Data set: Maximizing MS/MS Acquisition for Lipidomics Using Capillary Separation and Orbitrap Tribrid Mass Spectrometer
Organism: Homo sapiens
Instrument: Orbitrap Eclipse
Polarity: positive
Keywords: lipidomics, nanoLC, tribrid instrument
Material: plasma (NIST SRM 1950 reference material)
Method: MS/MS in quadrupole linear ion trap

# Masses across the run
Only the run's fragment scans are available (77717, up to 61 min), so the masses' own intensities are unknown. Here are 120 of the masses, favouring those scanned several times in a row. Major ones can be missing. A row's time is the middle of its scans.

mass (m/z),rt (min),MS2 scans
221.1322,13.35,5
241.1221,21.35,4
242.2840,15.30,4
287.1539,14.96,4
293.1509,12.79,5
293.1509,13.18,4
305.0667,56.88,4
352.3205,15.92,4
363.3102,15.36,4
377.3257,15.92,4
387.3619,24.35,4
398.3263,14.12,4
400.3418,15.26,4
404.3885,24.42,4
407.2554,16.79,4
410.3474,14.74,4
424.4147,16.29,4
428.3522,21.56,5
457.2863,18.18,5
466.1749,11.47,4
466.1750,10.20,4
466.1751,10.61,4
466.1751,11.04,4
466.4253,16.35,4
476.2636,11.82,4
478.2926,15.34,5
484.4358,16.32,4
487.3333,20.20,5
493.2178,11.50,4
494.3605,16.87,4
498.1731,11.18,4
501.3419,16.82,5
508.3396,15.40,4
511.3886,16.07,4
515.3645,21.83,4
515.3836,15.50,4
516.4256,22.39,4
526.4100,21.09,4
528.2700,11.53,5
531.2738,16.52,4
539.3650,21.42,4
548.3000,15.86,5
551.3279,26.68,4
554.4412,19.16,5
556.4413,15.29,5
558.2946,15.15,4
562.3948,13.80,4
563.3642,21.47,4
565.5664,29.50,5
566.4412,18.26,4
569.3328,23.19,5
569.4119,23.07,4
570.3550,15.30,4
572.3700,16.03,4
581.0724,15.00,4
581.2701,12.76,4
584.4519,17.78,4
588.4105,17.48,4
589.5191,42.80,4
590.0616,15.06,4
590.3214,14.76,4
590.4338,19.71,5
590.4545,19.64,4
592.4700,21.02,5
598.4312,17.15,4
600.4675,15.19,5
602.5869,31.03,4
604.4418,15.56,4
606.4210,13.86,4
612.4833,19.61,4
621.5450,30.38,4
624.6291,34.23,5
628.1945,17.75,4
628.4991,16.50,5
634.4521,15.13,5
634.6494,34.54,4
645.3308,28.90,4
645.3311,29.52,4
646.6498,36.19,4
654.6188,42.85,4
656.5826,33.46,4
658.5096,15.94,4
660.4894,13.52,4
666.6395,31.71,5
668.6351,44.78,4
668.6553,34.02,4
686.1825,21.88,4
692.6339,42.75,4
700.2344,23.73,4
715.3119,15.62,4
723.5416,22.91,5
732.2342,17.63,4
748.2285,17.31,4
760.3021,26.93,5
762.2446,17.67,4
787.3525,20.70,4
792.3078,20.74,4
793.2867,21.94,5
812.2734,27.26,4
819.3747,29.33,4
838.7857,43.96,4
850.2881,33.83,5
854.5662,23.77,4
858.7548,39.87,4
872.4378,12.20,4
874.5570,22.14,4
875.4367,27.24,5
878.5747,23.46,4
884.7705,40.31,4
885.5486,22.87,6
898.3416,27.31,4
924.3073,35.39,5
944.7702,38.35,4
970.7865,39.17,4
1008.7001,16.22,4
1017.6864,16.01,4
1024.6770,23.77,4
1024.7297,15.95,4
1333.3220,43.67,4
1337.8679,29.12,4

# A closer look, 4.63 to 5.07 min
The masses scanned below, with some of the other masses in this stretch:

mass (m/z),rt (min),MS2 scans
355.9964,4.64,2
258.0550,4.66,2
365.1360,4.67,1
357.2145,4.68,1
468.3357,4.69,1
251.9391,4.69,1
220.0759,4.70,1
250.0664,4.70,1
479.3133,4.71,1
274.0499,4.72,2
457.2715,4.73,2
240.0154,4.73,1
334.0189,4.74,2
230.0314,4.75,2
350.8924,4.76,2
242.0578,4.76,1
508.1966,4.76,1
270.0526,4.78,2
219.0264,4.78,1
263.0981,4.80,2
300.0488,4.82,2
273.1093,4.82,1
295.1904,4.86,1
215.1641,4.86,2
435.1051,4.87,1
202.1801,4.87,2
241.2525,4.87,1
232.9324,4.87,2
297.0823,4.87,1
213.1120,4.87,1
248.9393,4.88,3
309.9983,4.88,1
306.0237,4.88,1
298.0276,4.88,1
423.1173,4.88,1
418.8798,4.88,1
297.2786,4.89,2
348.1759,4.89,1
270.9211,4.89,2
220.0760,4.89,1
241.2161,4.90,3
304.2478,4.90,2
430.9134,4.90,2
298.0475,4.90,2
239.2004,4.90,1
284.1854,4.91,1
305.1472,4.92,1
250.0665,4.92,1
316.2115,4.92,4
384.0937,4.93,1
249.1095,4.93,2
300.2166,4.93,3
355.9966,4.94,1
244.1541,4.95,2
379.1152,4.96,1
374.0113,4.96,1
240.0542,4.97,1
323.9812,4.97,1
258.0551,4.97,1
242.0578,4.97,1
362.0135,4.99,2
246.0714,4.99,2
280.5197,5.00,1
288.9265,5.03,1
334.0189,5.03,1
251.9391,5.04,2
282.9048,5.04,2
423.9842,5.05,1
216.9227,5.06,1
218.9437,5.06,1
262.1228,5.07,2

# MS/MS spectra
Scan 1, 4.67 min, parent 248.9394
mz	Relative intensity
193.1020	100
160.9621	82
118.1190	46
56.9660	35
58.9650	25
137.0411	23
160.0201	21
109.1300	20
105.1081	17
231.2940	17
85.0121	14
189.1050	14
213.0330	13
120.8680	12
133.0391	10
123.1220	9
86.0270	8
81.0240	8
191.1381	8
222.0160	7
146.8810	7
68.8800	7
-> No formula scored well. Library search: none.

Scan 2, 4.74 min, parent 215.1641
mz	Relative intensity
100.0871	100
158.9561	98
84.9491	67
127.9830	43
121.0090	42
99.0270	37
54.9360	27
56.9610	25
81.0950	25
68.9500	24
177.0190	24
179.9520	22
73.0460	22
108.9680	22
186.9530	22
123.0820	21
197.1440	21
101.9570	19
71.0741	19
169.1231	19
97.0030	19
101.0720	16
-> No formula scored well. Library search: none.

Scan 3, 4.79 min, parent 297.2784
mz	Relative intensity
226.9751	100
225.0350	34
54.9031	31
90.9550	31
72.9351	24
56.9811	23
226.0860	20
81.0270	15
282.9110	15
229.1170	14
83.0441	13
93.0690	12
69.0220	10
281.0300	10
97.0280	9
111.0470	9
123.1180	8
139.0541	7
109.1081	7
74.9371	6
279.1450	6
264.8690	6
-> No formula scored well. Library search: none.

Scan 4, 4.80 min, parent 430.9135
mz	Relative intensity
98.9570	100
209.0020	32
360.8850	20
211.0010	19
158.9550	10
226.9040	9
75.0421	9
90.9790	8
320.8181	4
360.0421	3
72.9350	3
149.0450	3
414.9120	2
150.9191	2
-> Likely salt cluster ion. This scan alone may not settle the call.

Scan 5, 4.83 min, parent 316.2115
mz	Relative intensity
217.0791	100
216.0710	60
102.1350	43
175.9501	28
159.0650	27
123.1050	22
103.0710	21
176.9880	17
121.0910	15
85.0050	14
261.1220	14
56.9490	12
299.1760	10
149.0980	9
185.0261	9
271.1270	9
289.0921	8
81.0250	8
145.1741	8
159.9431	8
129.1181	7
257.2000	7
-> Ion formula C16H30NO5+; adduct and structure open. This scan alone may not settle the call. Some main peaks are unassigned, so the spectrum may be mixed.

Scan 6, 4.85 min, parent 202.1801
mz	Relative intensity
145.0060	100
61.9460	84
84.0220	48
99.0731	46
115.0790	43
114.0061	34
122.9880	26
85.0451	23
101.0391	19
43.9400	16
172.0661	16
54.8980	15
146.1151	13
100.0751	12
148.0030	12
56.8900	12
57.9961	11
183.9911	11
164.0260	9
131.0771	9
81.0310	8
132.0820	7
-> Tentative composition C11H24NO2+.

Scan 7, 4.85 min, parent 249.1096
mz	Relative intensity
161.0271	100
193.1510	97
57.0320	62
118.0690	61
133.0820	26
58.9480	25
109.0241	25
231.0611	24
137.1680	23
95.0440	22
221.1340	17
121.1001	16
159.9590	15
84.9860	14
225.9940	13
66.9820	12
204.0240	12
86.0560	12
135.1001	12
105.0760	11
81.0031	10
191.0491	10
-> Tentative composition C12H18NaO4+. This ion alone may not settle the call. Some main peaks are unassigned, so the spectrum may be mixed.

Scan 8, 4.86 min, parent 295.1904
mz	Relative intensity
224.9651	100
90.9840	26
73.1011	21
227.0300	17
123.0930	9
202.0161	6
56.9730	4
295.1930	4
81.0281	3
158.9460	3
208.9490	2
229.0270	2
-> Likely siloxane background ion. This scan alone may not settle the call.

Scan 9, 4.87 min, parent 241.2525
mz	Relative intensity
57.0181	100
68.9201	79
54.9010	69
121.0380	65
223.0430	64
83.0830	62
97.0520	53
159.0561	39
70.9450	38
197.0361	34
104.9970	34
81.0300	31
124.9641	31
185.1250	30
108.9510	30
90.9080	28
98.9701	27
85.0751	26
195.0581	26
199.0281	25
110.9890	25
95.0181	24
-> No formula scored well. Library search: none.

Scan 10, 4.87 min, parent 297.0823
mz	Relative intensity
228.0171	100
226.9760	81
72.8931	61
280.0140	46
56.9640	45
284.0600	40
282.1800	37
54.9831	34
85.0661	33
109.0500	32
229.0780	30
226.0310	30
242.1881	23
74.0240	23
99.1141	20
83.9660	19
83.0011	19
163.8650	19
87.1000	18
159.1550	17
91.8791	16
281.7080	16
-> No formula scored well. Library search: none.

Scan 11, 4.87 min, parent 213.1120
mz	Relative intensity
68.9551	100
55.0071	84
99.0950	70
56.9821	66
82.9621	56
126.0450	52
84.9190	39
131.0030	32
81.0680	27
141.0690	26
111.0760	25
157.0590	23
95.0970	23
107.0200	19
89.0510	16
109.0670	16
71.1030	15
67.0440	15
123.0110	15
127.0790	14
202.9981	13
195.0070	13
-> Tentative composition C11H17O4+. The call may need more than this one scan. Some main peaks are unassigned, so the spectrum may be mixed.

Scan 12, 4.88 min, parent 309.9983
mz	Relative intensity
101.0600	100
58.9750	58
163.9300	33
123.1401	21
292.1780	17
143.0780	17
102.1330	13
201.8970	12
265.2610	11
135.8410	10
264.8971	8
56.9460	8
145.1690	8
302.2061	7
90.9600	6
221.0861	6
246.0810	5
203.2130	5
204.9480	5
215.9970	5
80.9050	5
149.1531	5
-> No formula scored well. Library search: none.

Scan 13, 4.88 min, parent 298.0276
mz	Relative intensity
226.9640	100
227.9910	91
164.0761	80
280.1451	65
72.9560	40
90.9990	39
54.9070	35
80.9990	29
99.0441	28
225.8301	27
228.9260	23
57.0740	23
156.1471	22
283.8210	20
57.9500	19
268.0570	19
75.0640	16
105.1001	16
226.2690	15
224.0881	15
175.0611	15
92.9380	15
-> No formula scored well. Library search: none.

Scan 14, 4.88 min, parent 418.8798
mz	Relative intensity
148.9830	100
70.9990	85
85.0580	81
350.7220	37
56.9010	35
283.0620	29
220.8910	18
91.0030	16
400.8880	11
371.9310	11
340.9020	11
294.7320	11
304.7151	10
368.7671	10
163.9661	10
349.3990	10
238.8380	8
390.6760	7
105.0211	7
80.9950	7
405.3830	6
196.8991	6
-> Likely inorganic or metal-containing ion.

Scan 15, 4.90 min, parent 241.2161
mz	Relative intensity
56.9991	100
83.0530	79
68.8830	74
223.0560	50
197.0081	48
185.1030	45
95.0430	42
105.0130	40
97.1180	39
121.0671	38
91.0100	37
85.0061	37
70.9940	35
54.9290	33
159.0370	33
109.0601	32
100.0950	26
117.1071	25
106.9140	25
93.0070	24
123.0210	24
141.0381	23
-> Tentative composition C15H29O2+. Some main peaks are unassigned, so the spectrum may be mixed.

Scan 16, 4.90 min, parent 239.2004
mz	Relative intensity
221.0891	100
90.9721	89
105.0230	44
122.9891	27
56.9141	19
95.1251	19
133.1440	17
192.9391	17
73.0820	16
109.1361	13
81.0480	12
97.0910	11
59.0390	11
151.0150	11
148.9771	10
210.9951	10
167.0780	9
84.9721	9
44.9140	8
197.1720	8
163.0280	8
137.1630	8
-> Tentative composition C15H27O2+. Some main peaks are unassigned, so the spectrum may be mixed.

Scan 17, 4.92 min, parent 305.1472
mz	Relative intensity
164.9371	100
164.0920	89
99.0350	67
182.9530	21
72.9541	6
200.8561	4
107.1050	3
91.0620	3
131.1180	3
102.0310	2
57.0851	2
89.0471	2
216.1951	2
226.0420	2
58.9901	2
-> Ion formula C14H22N2NaO4+; adduct and structure open. This scan alone may not settle the call. Some main peaks are unassigned, so the spectrum may be mixed.

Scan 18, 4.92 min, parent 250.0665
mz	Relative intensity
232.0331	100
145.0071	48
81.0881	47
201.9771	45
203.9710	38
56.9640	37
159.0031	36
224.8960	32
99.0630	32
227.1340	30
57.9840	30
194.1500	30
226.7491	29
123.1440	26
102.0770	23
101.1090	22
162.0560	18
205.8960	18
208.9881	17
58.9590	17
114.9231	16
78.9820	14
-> Mass differences fit C3H9NO2 to 159.0031. No formula scored well. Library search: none.

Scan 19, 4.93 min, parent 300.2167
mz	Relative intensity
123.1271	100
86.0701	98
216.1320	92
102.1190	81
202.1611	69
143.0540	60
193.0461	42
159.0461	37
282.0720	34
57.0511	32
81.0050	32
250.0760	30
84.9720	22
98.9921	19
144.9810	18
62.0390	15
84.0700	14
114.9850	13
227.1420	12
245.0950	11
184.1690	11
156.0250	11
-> Tentative composition C16H30NO4+. This scan alone may not settle the call. Some main peaks are unassigned, so the spectrum may be mixed.

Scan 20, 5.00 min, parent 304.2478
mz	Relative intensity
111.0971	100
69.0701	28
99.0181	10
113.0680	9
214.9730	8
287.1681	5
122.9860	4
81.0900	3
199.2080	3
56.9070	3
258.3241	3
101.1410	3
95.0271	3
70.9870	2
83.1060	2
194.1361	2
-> No formula scored well. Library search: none.

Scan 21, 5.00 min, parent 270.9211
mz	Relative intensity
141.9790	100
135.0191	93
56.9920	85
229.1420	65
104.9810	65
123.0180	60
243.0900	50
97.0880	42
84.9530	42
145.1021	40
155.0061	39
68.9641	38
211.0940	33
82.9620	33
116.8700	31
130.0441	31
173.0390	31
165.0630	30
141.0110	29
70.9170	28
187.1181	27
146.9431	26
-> No formula scored well. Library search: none.

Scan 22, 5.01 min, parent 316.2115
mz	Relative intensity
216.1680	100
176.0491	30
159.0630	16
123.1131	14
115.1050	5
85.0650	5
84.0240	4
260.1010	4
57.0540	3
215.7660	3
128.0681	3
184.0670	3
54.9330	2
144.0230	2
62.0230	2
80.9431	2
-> Ion formula C16H30NO5+; adduct and structure open. This scan alone may not settle the call. Some main peaks are unassigned, so the spectrum may be mixed.

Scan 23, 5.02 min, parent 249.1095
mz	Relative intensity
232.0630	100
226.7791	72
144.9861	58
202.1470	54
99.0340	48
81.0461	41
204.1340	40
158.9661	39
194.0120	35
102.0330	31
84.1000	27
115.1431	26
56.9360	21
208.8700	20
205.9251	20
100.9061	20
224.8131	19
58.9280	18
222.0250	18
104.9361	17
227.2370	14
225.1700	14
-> Tentative composition C12H18NaO4+. This ion alone may not settle the call. Some main peaks are unassigned, so the spectrum may be mixed.

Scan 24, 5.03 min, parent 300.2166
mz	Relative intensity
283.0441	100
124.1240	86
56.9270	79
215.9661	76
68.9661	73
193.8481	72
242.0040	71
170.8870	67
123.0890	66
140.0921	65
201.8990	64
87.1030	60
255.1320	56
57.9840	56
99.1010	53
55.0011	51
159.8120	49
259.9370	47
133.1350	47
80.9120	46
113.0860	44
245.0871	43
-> Tentative composition C16H30NO4+. This scan alone may not settle the call. Some main peaks are unassigned, so the spectrum may be mixed.

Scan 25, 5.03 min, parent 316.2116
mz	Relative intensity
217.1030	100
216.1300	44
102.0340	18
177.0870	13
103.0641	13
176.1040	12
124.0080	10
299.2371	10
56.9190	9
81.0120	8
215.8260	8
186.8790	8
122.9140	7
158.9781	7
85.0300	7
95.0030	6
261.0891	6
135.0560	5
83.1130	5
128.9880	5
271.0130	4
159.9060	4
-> Ion formula C16H30NO5+; adduct and structure open. This scan alone may not settle the call. Some main peaks are unassigned, so the spectrum may be mixed.

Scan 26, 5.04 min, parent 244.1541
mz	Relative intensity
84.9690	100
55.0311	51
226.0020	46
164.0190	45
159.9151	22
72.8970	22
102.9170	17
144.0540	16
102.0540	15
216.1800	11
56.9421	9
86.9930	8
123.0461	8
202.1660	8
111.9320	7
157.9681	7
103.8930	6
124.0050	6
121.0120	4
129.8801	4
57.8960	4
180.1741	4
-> Ion formula C12H22NO4+; adduct and structure open. This scan alone may not settle the call. Some main peaks are unassigned, so the spectrum may be mixed.

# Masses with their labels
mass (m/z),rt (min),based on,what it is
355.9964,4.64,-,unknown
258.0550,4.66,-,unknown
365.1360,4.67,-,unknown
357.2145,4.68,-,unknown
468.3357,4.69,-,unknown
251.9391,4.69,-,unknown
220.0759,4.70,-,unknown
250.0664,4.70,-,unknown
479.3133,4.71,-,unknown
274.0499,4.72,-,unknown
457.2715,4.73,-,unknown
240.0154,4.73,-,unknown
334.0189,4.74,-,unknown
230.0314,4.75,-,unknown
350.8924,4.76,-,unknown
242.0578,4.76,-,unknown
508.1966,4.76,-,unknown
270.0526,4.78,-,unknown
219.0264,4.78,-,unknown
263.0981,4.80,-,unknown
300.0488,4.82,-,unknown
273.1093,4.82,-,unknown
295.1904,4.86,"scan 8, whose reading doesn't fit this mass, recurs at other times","unknown (perhaps background, or a peak's tail)"
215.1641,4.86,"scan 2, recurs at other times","unknown (perhaps background, or a peak's tail)"
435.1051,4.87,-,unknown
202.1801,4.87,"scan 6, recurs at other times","tentatively C11H24NO2+ (perhaps background, or a peak's tail)"
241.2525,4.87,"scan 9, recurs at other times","unknown (perhaps background, or a peak's tail)"
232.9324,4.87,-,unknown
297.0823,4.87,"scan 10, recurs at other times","unknown (perhaps background, or a peak's tail)"
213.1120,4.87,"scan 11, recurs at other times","tentatively C11H17O4+ (the spectrum may be mixed) (perhaps background, or a peak's tail)"
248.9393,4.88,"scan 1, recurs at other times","unknown (perhaps background, or a peak's tail)"
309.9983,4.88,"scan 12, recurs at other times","unknown (perhaps background, or a peak's tail)"
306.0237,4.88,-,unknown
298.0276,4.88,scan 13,unknown
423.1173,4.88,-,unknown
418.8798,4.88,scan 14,probably an inorganic or metal-containing ion
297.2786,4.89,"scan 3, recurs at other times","unknown (perhaps background, or a peak's tail)"
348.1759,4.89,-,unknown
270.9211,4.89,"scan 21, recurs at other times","unknown (perhaps background, or a peak's tail)"
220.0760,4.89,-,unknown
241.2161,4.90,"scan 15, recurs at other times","tentatively C15H29O2+ (the spectrum may be mixed) (perhaps background, or a peak's tail)"
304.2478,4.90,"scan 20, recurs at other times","unknown (perhaps background, or a peak's tail)"
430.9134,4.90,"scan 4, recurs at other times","probably a salt cluster ion (perhaps background, or a peak's tail)"
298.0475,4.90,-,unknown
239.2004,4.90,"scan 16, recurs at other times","tentatively C15H27O2+ (the spectrum may be mixed) (perhaps background, or a peak's tail)"
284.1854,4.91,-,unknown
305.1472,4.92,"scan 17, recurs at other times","probably C14H22N2NaO4+ (the spectrum may be mixed) (perhaps background, or a peak's tail)"
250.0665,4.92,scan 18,unknown
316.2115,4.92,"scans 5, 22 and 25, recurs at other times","probably C16H30NO5+ (the spectrum may be mixed) (perhaps background, or a peak's tail)"
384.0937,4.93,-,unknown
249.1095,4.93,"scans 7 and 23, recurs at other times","tentatively C12H18NaO4+ (the spectrum may be mixed) (perhaps background, or a peak's tail)"
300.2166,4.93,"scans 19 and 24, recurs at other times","tentatively C16H30NO4+ (the spectrum may be mixed) (perhaps background, or a peak's tail)"
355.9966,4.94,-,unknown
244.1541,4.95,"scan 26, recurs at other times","probably C12H22NO4+ (the spectrum may be mixed) (perhaps background, or a peak's tail)"
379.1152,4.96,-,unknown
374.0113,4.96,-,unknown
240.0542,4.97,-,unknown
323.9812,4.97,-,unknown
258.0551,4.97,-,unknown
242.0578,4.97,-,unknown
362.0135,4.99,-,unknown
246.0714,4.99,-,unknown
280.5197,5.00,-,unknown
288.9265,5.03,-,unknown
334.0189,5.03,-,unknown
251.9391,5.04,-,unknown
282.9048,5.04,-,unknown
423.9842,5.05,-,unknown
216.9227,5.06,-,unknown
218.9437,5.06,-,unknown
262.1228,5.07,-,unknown